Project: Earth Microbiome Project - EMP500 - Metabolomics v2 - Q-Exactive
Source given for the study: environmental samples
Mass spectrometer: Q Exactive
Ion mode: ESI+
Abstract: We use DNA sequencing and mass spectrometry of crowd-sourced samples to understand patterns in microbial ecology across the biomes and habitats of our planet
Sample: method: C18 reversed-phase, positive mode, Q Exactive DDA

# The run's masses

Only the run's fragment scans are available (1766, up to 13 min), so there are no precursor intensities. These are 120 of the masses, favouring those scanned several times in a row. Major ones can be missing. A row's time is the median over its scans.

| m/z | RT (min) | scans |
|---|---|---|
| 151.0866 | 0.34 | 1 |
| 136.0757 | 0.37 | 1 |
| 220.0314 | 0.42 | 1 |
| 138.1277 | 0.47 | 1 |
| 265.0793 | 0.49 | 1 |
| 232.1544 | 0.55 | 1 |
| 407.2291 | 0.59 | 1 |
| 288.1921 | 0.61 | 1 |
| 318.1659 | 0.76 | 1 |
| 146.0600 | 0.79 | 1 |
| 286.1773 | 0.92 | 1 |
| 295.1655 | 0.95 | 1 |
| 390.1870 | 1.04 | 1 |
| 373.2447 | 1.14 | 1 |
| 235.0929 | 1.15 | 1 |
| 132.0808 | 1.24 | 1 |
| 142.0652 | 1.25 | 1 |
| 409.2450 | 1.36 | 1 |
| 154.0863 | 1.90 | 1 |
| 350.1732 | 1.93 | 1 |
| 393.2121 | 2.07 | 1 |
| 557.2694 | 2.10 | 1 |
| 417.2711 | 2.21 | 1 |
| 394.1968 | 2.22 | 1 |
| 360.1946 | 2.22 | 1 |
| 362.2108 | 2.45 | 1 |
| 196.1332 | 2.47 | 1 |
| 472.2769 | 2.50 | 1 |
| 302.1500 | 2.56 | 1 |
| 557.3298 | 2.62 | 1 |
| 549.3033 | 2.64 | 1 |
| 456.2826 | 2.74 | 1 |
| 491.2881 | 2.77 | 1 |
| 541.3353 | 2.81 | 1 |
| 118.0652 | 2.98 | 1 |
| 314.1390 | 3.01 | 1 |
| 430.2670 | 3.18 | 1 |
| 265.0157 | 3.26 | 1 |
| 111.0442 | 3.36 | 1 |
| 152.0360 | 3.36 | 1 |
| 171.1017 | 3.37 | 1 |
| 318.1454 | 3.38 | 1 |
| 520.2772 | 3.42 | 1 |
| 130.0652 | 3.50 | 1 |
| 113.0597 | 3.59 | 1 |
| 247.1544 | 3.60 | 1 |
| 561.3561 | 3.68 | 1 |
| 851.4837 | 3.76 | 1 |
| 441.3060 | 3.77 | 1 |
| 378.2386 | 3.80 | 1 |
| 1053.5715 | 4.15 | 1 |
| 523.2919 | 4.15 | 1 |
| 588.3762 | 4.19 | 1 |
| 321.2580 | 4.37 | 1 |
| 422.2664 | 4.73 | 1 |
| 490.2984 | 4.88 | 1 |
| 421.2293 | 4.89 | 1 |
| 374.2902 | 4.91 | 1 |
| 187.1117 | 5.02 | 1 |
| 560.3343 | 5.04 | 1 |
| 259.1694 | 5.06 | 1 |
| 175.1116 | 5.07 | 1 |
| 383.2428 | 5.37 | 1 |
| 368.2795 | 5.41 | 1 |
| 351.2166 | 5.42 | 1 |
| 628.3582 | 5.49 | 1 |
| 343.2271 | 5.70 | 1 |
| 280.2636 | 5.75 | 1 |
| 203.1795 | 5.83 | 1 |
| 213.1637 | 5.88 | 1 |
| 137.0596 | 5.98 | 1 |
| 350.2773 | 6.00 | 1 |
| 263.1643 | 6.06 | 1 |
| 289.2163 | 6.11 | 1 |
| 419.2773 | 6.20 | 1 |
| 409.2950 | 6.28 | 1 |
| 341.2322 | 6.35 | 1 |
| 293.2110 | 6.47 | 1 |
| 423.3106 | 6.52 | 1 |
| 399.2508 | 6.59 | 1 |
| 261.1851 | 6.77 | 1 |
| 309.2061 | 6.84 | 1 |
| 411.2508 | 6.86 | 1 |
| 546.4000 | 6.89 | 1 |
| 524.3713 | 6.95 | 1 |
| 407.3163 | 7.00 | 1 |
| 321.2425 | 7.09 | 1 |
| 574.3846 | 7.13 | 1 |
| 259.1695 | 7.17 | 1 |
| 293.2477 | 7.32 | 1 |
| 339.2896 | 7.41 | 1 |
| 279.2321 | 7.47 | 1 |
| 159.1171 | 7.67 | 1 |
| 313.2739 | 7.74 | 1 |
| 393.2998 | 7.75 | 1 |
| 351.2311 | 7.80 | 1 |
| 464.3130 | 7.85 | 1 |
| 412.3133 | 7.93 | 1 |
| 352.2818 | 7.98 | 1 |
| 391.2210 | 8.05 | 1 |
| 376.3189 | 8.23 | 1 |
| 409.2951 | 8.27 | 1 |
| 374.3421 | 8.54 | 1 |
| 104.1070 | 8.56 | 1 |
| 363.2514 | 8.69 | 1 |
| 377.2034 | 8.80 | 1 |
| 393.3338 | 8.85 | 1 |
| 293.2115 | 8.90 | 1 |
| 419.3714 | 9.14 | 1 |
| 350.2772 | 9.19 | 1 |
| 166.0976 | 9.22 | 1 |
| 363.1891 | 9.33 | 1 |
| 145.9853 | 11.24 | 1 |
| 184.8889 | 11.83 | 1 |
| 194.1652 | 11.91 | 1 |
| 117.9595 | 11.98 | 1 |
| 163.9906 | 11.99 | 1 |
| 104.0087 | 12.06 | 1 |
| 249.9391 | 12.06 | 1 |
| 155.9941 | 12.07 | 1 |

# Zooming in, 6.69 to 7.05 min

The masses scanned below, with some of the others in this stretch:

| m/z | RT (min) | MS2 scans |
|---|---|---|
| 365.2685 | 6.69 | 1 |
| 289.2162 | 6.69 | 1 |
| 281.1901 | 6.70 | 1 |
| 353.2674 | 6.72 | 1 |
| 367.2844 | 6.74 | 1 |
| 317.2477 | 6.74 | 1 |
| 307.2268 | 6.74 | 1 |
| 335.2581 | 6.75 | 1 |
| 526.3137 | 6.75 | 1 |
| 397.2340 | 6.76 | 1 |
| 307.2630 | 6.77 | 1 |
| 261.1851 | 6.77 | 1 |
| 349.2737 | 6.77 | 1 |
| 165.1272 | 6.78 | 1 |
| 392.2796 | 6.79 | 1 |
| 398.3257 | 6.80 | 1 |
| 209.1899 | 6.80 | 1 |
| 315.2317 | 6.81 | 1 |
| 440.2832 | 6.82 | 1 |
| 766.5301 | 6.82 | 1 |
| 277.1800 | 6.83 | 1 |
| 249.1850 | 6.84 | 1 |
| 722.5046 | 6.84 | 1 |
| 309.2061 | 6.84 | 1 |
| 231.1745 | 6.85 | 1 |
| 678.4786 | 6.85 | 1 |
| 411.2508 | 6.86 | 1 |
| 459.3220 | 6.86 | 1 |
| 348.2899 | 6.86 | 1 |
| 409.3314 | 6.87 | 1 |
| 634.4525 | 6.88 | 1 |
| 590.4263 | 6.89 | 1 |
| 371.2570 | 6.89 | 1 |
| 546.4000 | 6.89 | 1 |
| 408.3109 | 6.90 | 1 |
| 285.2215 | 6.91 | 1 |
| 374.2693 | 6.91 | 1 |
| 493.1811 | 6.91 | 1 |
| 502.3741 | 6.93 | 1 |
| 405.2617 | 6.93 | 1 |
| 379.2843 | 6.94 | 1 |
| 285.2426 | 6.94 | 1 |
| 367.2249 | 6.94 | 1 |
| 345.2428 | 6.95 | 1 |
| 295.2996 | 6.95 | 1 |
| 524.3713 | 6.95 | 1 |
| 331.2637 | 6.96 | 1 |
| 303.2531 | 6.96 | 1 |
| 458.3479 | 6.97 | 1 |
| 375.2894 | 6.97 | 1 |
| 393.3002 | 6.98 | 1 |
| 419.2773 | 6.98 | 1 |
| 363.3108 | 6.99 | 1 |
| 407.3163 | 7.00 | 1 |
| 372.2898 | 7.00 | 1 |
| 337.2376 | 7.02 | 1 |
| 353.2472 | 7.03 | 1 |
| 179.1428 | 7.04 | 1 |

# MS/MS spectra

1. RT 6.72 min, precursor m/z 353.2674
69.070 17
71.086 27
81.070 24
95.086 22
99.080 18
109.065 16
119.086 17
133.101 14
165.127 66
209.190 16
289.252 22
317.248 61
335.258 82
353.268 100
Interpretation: Likely formula C21H36O4 ([M+H]+, ion C21H37O4+). Confidence 0.90.
Assigned peaks:
  m/z 69.070 C5H9+
  m/z 71.086 C5H11+
  m/z 81.070 C6H9+
  m/z 95.086 C7H11+
  m/z 99.080 C6H11O+
  m/z 109.065 C7H9O+
  m/z 119.086 C9H11+
  m/z 133.101 C10H13+
  m/z 165.127 C11H17O+
  m/z 209.190 C14H25O+
  m/z 289.252 C20H33O+
  m/z 317.248 C21H33O2+
  m/z 335.258 C21H35O3+
  m/z 353.268 C21H37O4+ precursor

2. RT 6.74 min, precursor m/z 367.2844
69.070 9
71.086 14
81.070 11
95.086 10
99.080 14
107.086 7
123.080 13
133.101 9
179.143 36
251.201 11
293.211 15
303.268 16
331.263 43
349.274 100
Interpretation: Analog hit: FA 18:2;O | [M+H]+ | delta +70.0419 | +C4H6O. Ion C22H39O4+, neutral C22H38O4. The scaffold is a hypothesis.
Assigned peaks:
  m/z 81.070 C6H9+
  m/z 95.086 C7H11+
  m/z 99.080 C6H11O+
  m/z 107.086 C8H11+
  m/z 133.101 C10H13+
  m/z 179.143 C12H19O+
  m/z 251.201 C16H27O2+
  m/z 293.211 C18H29O3+
  m/z 303.268 C21H35O+
  m/z 331.263 C22H35O2+
  m/z 349.274 C22H37O3+

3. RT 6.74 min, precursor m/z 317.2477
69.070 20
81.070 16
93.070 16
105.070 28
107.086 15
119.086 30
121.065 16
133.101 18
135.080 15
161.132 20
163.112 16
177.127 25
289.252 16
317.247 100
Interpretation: The ion is C21H33O2+. Confidence 0.99.
Assigned peaks:
  m/z 69.070 C5H9+
  m/z 81.070 C6H9+
  m/z 93.070 C7H9+
  m/z 105.070 C8H9+
  m/z 107.086 C8H11+
  m/z 119.086 C9H11+
  m/z 121.065 C8H9O+
  m/z 133.101 C10H13+
  m/z 135.080 C9H11O+
  m/z 161.132 C12H17+
  m/z 163.112 C11H15O+
  m/z 177.127 C12H17O+
  m/z 289.252 C20H33O+
  m/z 317.247 C21H33O2+ precursor

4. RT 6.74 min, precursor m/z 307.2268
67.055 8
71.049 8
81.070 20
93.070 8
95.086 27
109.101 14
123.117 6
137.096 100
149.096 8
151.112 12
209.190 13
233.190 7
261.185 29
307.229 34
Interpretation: The ion is C19H31O3+. Confidence 0.99.
Assigned peaks:
  m/z 67.055 C5H7+
  m/z 71.049 C4H7O+
  m/z 81.070 C6H9+
  m/z 93.070 C7H9+
  m/z 95.086 C7H11+
  m/z 109.101 C8H13+
  m/z 123.117 C9H15+
  m/z 137.096 C9H13O+
  m/z 149.096 C10H13O+
  m/z 151.112 C10H15O+
  m/z 209.190 C14H25O+
  m/z 233.190 C16H25O+
  m/z 261.185 C17H25O2+
  m/z 307.229 C19H31O3+ precursor

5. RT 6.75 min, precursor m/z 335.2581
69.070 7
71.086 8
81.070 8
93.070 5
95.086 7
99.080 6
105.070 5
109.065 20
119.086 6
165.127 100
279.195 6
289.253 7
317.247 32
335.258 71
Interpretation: The ion is C21H35O3+. Confidence 0.99.
Assigned peaks:
  m/z 69.070 C5H9+
  m/z 71.086 C5H11+
  m/z 81.070 C6H9+
  m/z 93.070 C7H9+
  m/z 95.086 C7H11+
  m/z 99.080 C6H11O+
  m/z 105.070 C8H9+
  m/z 109.065 C7H9O+
  m/z 119.086 C9H11+
  m/z 165.127 C11H17O+
  m/z 279.195 C17H27O3+
  m/z 289.253 C20H33O+
  m/z 317.247 C21H33O2+
  m/z 335.258 C21H35O3+ precursor

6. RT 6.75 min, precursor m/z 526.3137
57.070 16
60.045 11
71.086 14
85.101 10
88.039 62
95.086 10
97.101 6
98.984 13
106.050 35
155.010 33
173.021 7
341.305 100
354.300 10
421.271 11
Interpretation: Tentatively the lipid LPS 18:0 (C24H48NO9P, [M+H]+). Confidence 0.70.
Assigned peaks:
  m/z 57.070 C4H9+
  m/z 60.045 C2H6NO+
  m/z 71.086 C5H11+
  m/z 85.101 C6H13+
  m/z 88.039 C3H6NO2+
  m/z 95.086 C7H11+
  m/z 97.101 C7H13+
  m/z 98.984 H4O4P+
  m/z 106.050 C3H8NO3+
  m/z 155.010 C3H8O5P+
  m/z 173.021 C3H10O6P+
  m/z 341.305 C21H41O3+
  m/z 354.300 C21H40NO3+
  m/z 421.271 C21H42O6P+

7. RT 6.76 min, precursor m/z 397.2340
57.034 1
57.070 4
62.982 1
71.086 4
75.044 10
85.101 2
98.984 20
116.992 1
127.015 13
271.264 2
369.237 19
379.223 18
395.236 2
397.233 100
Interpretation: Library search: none. No confident formula. Neutral losses: H2O to 379.223. Small ions: 85.101 C6H13+, 75.044 C3H7O2+, 71.086 C5H11+, 57.070 C4H9+, 57.034 C3H5O+.

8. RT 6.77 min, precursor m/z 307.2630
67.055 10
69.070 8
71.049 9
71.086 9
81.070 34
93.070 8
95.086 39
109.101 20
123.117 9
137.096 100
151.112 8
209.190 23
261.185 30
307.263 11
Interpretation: The ion is C20H35O2+. Confidence 1.00.
Assigned peaks:
  m/z 67.055 C5H7+
  m/z 69.070 C5H9+
  m/z 71.049 C4H7O+
  m/z 71.086 C5H11+
  m/z 81.070 C6H9+
  m/z 93.070 C7H9+
  m/z 95.086 C7H11+
  m/z 109.101 C8H13+
  m/z 123.117 C9H15+
  m/z 137.096 C9H13O+
  m/z 151.112 C10H15O+
  m/z 209.190 C14H25O+
  m/z 307.263 C20H35O2+ precursor

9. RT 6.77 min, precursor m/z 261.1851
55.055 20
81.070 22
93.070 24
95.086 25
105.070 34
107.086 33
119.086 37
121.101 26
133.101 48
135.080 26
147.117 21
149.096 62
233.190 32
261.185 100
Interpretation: The ion is C17H25O2+. Confidence 1.00.
Assigned peaks:
  m/z 55.055 C4H7+
  m/z 81.070 C6H9+
  m/z 93.070 C7H9+
  m/z 95.086 C7H11+
  m/z 105.070 C8H9+
  m/z 107.086 C8H11+
  m/z 119.086 C9H11+
  m/z 121.101 C9H13+
  m/z 133.101 C10H13+
  m/z 135.080 C9H11O+
  m/z 147.117 C11H15+
  m/z 149.096 C10H13O+
  m/z 233.190 C16H25O+
  m/z 261.185 C17H25O2+ precursor

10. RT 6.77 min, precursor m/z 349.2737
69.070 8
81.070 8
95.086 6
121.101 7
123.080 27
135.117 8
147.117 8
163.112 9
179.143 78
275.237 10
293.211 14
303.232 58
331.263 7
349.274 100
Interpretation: The ion is C22H37O3+. Possibly formed in the source. Confidence 0.99.
Assigned peaks:
  m/z 69.070 C5H9+
  m/z 81.070 C6H9+
  m/z 95.086 C7H11+
  m/z 121.101 C9H13+
  m/z 123.080 C8H11O+
  m/z 135.117 C10H15+
  m/z 147.117 C11H15+
  m/z 163.112 C11H15O+
  m/z 179.143 C12H19O+
  m/z 275.237 C19H31O+
  m/z 293.211 C18H29O3+
  m/z 303.232 C20H31O2+
  m/z 331.263 C22H35O2+
  m/z 349.274 C22H37O3+ precursor

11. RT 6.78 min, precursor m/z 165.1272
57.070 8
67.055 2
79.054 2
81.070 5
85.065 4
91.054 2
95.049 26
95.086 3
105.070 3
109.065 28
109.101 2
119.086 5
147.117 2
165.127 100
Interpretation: The ion is C11H17O+. Confidence 1.00.
Assigned peaks:
  m/z 57.070 C4H9+
  m/z 67.055 C5H7+
  m/z 79.054 C6H7+
  m/z 81.070 C6H9+
  m/z 85.065 C5H9O+
  m/z 91.054 C7H7+
  m/z 95.049 C6H7O+
  m/z 95.086 C7H11+
  m/z 105.070 C8H9+
  m/z 109.065 C7H9O+
  m/z 109.101 C8H13+
  m/z 119.086 C9H11+
  m/z 147.117 C11H15+
  m/z 165.127 C11H17O+ precursor

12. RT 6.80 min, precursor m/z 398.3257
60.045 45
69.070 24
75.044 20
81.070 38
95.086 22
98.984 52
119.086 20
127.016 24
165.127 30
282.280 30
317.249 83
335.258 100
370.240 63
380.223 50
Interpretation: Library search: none. No confident formula. Small ions: 165.127 C11H17O+, 119.086 C9H11+, 95.086 C7H11+, 81.070 C6H9+, 75.044 C3H7O2+, 69.070 C5H9+, 60.045 C2H6NO+.

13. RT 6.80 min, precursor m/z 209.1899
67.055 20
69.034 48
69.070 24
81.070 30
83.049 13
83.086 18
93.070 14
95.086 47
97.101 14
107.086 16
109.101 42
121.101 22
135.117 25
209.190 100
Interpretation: The ion is C14H25O+. Confidence 1.00.
Assigned peaks:
  m/z 67.055 C5H7+
  m/z 69.034 C4H5O+
  m/z 69.070 C5H9+
  m/z 81.070 C6H9+
  m/z 83.049 C5H7O+
  m/z 83.086 C6H11+
  m/z 93.070 C7H9+
  m/z 95.086 C7H11+
  m/z 97.101 C7H13+
  m/z 107.086 C8H11+
  m/z 109.101 C8H13+
  m/z 121.101 C9H13+
  m/z 135.117 C10H15+
  m/z 209.190 C14H25O+ precursor

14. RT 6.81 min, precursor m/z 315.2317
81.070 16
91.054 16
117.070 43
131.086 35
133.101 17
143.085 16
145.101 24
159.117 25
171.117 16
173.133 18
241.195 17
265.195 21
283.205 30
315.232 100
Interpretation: The ion is C21H31O2+. Confidence 1.00.
Assigned peaks:
  m/z 81.070 C6H9+
  m/z 91.054 C7H7+
  m/z 117.070 C9H9+
  m/z 131.086 C10H11+
  m/z 133.101 C10H13+
  m/z 143.085 C11H11+
  m/z 145.101 C11H13+
  m/z 159.117 C12H15+
  m/z 171.117 C13H15+
  m/z 173.133 C13H17+
  m/z 241.195 C18H25+
  m/z 265.195 C20H25+
  m/z 283.205 C20H27O+
  m/z 315.232 C21H31O2+ precursor

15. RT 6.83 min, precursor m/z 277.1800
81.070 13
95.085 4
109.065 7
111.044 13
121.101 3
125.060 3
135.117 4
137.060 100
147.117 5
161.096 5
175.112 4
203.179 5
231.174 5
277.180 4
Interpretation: The ion is C17H25O3+. Confidence 1.00.
Assigned peaks:
  m/z 81.070 C6H9+
  m/z 95.085 C7H11+
  m/z 109.065 C7H9O+
  m/z 111.044 C6H7O2+
  m/z 135.117 C10H15+
  m/z 137.060 C8H9O2+
  m/z 147.117 C11H15+
  m/z 161.096 C11H13O+
  m/z 175.112 C12H15O+
  m/z 203.179 C15H23+
  m/z 231.174 C16H23O+
  m/z 277.180 C17H25O3+ precursor

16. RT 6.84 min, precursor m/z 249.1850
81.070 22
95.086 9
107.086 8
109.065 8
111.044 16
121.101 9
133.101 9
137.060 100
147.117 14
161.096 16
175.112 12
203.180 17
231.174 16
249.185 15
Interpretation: The ion is C16H25O2+. Confidence 0.99.
Assigned peaks:
  m/z 81.070 C6H9+
  m/z 95.086 C7H11+
  m/z 107.086 C8H11+
  m/z 109.065 C7H9O+
  m/z 111.044 C6H7O2+
  m/z 121.101 C9H13+
  m/z 133.101 C10H13+
  m/z 137.060 C8H9O2+
  m/z 147.117 C11H15+
  m/z 161.096 C11H13O+
  m/z 175.112 C12H15O+
  m/z 203.180 C15H23+
  m/z 231.174 C16H23O+
  m/z 249.185 C16H25O2+ precursor

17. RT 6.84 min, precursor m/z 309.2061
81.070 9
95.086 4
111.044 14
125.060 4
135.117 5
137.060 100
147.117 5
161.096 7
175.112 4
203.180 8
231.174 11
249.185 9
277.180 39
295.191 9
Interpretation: The ion is C18H29O4+. Confidence 0.98.
Assigned peaks:
  m/z 81.070 C6H9+
  m/z 95.086 C7H11+
  m/z 111.044 C6H7O2+
  m/z 135.117 C10H15+
  m/z 137.060 C8H9O2+
  m/z 147.117 C11H15+
  m/z 161.096 C11H13O+
  m/z 175.112 C12H15O+
  m/z 203.180 C15H23+
  m/z 231.174 C16H23O+
  m/z 249.185 C16H25O2+
  m/z 277.180 C17H25O3+
  m/z 295.191 C17H27O4+

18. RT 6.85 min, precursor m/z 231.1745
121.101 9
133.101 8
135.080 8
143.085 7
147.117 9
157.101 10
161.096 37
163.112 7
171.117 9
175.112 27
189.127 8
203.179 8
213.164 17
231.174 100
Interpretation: The ion is C16H23O+. Confidence 1.00.
Assigned peaks:
  m/z 121.101 C9H13+
  m/z 133.101 C10H13+
  m/z 135.080 C9H11O+
  m/z 143.085 C11H11+
  m/z 147.117 C11H15+
  m/z 157.101 C12H13+
  m/z 161.096 C11H13O+
  m/z 163.112 C11H15O+
  m/z 171.117 C13H15+
  m/z 175.112 C12H15O+
  m/z 189.127 C13H17O+
  m/z 203.179 C15H23+
  m/z 213.164 C16H21+
  m/z 231.174 C16H23O+ precursor

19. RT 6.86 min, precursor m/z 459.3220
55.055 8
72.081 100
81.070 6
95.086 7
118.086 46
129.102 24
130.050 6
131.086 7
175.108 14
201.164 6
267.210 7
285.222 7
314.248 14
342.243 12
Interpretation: Likely formula C27H42N2O4 ([M+H]+, ion C27H43N2O4+). Confidence 0.86. Class: Carboxylic acids and derivatives.
Assigned peaks:
  m/z 55.055 C4H7+
  m/z 72.081 C4H10N+
  m/z 81.070 C6H9+
  m/z 95.086 C7H11+
  m/z 118.086 C5H12NO2+
  m/z 129.102 C6H13N2O+
  m/z 130.050 C5H8NO3+
  m/z 131.086 C10H11+
  m/z 175.108 C7H15N2O3+
  m/z 201.164 C15H21+
  m/z 267.210 C20H27+
  m/z 285.222 C20H29O+
  m/z 314.248 C21H32NO+
  m/z 342.243 C22H32NO2+

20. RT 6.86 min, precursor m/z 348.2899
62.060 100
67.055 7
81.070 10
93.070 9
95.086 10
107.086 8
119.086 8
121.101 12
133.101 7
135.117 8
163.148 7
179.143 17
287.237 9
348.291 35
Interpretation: NAE 20:4, C22H37NO2, [M+H]+; N-acylethanolamine by its class-specific fragments.
Assigned peaks:
  m/z 62.060 C2H8NO+
  m/z 67.055 C5H7+
  m/z 81.070 C6H9+
  m/z 93.070 C7H9+
  m/z 95.086 C7H11+
  m/z 107.086 C8H11+
  m/z 119.086 C9H11+
  m/z 121.101 C9H13+
  m/z 133.101 C10H13+
  m/z 135.117 C10H15+
  m/z 163.148 C12H19+
  m/z 179.143 C12H19O+
  m/z 287.237 C20H31O+
  m/z 348.291 C22H38NO2+ precursor

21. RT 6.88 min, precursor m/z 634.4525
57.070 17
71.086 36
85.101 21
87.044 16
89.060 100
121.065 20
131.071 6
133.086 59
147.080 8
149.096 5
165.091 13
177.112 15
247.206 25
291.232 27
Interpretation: Putatively Nonoxynol-9 (C33H60O10, [M+NH4]+): CCCCCCCCCc1ccc(OCCOCCOCCOCCOCCOCCOCCOCCOCCO)cc1 A positional isomer or stereoisomer could give the same spectrum.
Assigned peaks:
  m/z 57.070 C4H9+
  m/z 71.086 C5H11+
  m/z 85.101 C6H13+
  m/z 87.044 C4H7O2+
  m/z 89.060 C4H9O2+
  m/z 121.065 C8H9O+
  m/z 131.071 C6H11O3+
  m/z 133.086 C6H13O3+
  m/z 147.080 C10H11O+
  m/z 149.096 C10H13O+
  m/z 165.091 C10H13O2+
  m/z 177.112 C8H17O4+
  m/z 247.206 C17H27O+
  m/z 291.232 C19H31O2+

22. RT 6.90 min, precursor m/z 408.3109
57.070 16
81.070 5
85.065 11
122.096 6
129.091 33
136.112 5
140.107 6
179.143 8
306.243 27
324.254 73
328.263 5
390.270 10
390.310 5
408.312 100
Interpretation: Best ion formula, uncertain: C24H42NO4+. This scan alone may not settle the call. Confidence 0.90.
Assigned peaks:
  m/z 57.070 C4H9+
  m/z 81.070 C6H9+
  m/z 85.065 C5H9O+
  m/z 122.096 C8H12N+
  m/z 129.091 C7H13O2+
  m/z 136.112 C9H14N+
  m/z 140.107 C8H14NO+
  m/z 179.143 C12H19O+
  m/z 306.243 C19H32NO2+
  m/z 324.254 C19H34NO3+
  m/z 328.263 C22H34NO+
  m/z 408.312 C24H42NO4+ precursor

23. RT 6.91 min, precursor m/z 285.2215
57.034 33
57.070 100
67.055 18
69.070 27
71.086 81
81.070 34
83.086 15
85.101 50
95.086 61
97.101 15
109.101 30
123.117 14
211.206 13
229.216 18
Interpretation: The ion is C20H29O+. Confidence 1.00.
Assigned peaks:
  m/z 57.034 C3H5O+
  m/z 57.070 C4H9+
  m/z 67.055 C5H7+
  m/z 69.070 C5H9+
  m/z 71.086 C5H11+
  m/z 81.070 C6H9+
  m/z 83.086 C6H11+
  m/z 85.101 C6H13+
  m/z 95.086 C7H11+
  m/z 97.101 C7H13+
  m/z 109.101 C8H13+
  m/z 123.117 C9H15+

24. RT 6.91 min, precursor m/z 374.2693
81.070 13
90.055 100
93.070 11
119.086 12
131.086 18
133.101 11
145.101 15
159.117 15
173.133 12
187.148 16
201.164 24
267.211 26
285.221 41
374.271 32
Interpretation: Tentative: FA 20:5 amide of alanine (C23H35NO3, [M+H]+). Compound class: N-acyl amide.
Assigned peaks:
  m/z 81.070 C6H9+
  m/z 90.055 C3H8NO2+
  m/z 93.070 C7H9+
  m/z 119.086 C9H11+
  m/z 131.086 C10H11+
  m/z 133.101 C10H13+
  m/z 145.101 C11H13+
  m/z 159.117 C12H15+
  m/z 173.133 C13H17+
  m/z 187.148 C14H19+
  m/z 201.164 C15H21+
  m/z 267.211 C20H27+
  m/z 285.221 C20H29O+
  m/z 374.271 C23H36NO3+ precursor

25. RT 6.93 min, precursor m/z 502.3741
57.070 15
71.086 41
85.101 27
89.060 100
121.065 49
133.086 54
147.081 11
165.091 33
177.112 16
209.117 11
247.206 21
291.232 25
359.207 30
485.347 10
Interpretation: The ion is C27H52NO7+. Confidence 1.00.
Assigned peaks:
  m/z 57.070 C4H9+
  m/z 71.086 C5H11+
  m/z 85.101 C6H13+
  m/z 121.065 C8H9O+
  m/z 147.081 C10H11O+
  m/z 165.091 C10H13O2+
  m/z 209.117 C12H17O3+
  m/z 247.206 C17H27O+
  m/z 359.207 C18H31O7+
  m/z 485.347 C27H49O7+

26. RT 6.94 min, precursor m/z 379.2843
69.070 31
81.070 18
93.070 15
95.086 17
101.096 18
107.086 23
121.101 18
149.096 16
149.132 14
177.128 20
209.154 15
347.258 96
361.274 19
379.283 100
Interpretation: The ion is C23H39O4+. Confidence 0.99.
Assigned peaks:
  m/z 69.070 C5H9+
  m/z 81.070 C6H9+
  m/z 93.070 C7H9+
  m/z 95.086 C7H11+
  m/z 101.096 C6H13O+
  m/z 107.086 C8H11+
  m/z 121.101 C9H13+
  m/z 149.096 C10H13O+
  m/z 149.132 C11H17+
  m/z 177.128 C12H17O+
  m/z 209.154 C13H21O2+
  m/z 347.258 C22H35O3+
  m/z 361.274 C23H37O3+
  m/z 379.283 C23H39O4+ precursor

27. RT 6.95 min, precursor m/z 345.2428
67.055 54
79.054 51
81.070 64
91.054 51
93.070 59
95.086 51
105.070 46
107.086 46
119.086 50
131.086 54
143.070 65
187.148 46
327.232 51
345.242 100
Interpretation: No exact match. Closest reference: FA 20:5;O ([M+H-H2O]+ 301.2162), shifted by +44.0262 (+C2H4O). Ion formula C22H33O3+. Treat the relationship as a lead only.
Assigned peaks:
  m/z 67.055 C5H7+
  m/z 79.054 C6H7+
  m/z 81.070 C6H9+
  m/z 91.054 C7H7+
  m/z 93.070 C7H9+
  m/z 95.086 C7H11+
  m/z 105.070 C8H9+
  m/z 107.086 C8H11+
  m/z 119.086 C9H11+
  m/z 131.086 C10H11+
  m/z 187.148 C14H19+
  m/z 327.232 C22H31O2+
  m/z 345.242 C22H33O3+ precursor

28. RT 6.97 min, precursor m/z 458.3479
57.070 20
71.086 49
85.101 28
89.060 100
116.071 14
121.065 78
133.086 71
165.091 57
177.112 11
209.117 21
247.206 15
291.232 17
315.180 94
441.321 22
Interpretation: The ion is C25H48NO6+. Confidence 1.00. Class: Benzene and substituted derivatives.
Assigned peaks:
  m/z 57.070 C4H9+
  m/z 71.086 C5H11+
  m/z 85.101 C6H13+
  m/z 121.065 C8H9O+
  m/z 165.091 C10H13O2+
  m/z 209.117 C12H17O3+
  m/z 247.206 C17H27O+
  m/z 315.180 C16H27O6+
  m/z 441.321 C25H45O6+

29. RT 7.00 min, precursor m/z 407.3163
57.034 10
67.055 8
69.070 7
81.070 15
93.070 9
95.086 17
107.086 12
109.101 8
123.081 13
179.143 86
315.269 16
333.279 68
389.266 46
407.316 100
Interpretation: The ion is C25H43O4+. Confidence 0.98.
Assigned peaks:
  m/z 57.034 C3H5O+
  m/z 67.055 C5H7+
  m/z 69.070 C5H9+
  m/z 81.070 C6H9+
  m/z 93.070 C7H9+
  m/z 95.086 C7H11+
  m/z 107.086 C8H11+
  m/z 109.101 C8H13+
  m/z 123.081 C8H11O+
  m/z 179.143 C12H19O+
  m/z 315.269 C22H35O+
  m/z 333.279 C22H37O2+
  m/z 407.316 C25H43O4+ precursor

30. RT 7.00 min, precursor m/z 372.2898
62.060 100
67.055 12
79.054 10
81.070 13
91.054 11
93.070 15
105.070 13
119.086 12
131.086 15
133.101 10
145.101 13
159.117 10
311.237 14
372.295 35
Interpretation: Lipid: NAE 22:6 (C24H37NO2, [M+H]+). The chain is known only by its carbons and double bonds.
Assigned peaks:
  m/z 62.060 C2H8NO+
  m/z 67.055 C5H7+
  m/z 79.054 C6H7+
  m/z 81.070 C6H9+
  m/z 91.054 C7H7+
  m/z 93.070 C7H9+
  m/z 105.070 C8H9+
  m/z 119.086 C9H11+
  m/z 131.086 C10H11+
  m/z 133.101 C10H13+
  m/z 145.101 C11H13+
  m/z 159.117 C12H15+
  m/z 311.237 C22H31O+

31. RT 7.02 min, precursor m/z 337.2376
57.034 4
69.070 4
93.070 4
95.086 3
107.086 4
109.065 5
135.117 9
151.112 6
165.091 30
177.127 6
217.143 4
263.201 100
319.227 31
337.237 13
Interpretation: The ion is C20H33O4+. Confidence 1.00.
Assigned peaks:
  m/z 57.034 C3H5O+
  m/z 69.070 C5H9+
  m/z 93.070 C7H9+
  m/z 109.065 C7H9O+
  m/z 135.117 C10H15+
  m/z 151.112 C10H15O+
  m/z 165.091 C10H13O2+
  m/z 177.127 C12H17O+
  m/z 263.201 C17H27O2+
  m/z 319.227 C20H31O3+
  m/z 337.237 C20H33O4+ precursor

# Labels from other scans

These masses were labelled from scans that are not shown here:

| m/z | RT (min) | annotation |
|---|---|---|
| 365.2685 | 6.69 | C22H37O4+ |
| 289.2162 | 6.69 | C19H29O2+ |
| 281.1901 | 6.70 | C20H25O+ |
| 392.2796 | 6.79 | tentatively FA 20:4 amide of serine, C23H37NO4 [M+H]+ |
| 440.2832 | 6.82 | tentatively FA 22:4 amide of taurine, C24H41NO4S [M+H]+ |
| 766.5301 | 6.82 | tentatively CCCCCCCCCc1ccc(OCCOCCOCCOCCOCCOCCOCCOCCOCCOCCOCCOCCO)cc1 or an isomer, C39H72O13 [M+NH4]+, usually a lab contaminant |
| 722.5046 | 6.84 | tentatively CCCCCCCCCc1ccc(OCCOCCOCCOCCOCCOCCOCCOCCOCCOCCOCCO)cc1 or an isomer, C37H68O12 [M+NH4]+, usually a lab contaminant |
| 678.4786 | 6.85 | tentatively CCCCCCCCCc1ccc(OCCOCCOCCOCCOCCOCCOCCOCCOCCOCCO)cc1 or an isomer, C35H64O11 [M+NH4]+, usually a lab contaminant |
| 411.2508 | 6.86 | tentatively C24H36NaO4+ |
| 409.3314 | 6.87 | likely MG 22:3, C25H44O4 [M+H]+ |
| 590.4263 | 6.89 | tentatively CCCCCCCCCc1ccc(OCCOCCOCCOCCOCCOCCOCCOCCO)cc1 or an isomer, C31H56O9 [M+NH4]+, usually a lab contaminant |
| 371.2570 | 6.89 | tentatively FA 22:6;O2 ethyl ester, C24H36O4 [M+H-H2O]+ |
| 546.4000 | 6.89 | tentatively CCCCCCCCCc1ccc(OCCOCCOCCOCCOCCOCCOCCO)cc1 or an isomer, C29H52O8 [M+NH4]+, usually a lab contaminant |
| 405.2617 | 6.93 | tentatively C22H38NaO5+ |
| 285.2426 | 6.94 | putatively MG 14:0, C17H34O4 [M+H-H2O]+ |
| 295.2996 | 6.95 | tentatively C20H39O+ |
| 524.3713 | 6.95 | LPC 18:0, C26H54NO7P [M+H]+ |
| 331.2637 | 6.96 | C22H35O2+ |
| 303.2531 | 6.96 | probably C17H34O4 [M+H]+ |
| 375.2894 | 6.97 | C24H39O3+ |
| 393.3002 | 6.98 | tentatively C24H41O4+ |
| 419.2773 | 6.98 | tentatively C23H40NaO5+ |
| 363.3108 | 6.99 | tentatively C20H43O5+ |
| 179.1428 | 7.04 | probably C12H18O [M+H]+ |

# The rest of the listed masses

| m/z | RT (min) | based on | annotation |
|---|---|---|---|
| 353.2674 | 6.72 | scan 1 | probably C21H36O4 [M+H]+ |
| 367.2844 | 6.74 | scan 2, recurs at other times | probably C22H38O4 [M+H]+ (perhaps background, or a peak's tail) |
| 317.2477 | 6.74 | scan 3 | C21H33O2+ |
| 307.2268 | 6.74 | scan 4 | C19H31O3+ |
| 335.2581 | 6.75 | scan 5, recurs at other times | C21H35O3+ (perhaps background, or a peak's tail) |
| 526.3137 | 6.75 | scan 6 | tentatively LPS 18:0, C24H48NO9P [M+H]+ |
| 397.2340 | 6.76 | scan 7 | unknown |
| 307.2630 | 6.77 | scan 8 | C20H35O2+ |
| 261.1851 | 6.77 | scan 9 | C17H25O2+ |
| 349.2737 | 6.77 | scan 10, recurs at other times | C22H37O3+ (perhaps background, or a peak's tail) |
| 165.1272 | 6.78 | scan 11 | C11H17O+ |
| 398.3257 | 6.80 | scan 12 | unknown |
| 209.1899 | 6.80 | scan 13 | C14H25O+ |
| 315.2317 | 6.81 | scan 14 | C21H31O2+ |
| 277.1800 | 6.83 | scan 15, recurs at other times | C17H25O3+ (perhaps background, or a peak's tail) |
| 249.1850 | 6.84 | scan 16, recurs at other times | C16H25O2+ (perhaps background, or a peak's tail) |
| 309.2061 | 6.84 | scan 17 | C18H29O4+ |
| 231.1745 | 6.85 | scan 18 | C16H23O+ |
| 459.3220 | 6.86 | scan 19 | probably C27H42N2O4 [M+H]+ |
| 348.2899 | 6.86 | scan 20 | NAE 20:4, C22H37NO2 [M+H]+ |
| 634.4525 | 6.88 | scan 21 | putatively Nonoxynol-9, C33H60O10 [M+NH4]+, usually a lab contaminant |
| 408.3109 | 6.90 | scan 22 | tentatively C24H42NO4+ |
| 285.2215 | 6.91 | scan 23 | C20H29O+ |
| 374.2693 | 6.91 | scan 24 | tentatively FA 20:5 amide of alanine or an isomer, C23H35NO3 [M+H]+ |
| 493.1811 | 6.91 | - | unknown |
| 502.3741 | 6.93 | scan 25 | C27H52NO7+, in a PEG-type series, so probably a contaminant |
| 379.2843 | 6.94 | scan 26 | C23H39O4+ |
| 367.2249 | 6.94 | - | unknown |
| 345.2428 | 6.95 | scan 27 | C22H33O3+ |
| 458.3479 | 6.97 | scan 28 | C25H48NO6+, in a PEG-type series, so probably a contaminant |
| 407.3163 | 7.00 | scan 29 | C25H43O4+ |
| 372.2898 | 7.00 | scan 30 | NAE 22:6, C24H37NO2 [M+H]+ |
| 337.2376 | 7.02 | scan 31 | C20H33O4+ |
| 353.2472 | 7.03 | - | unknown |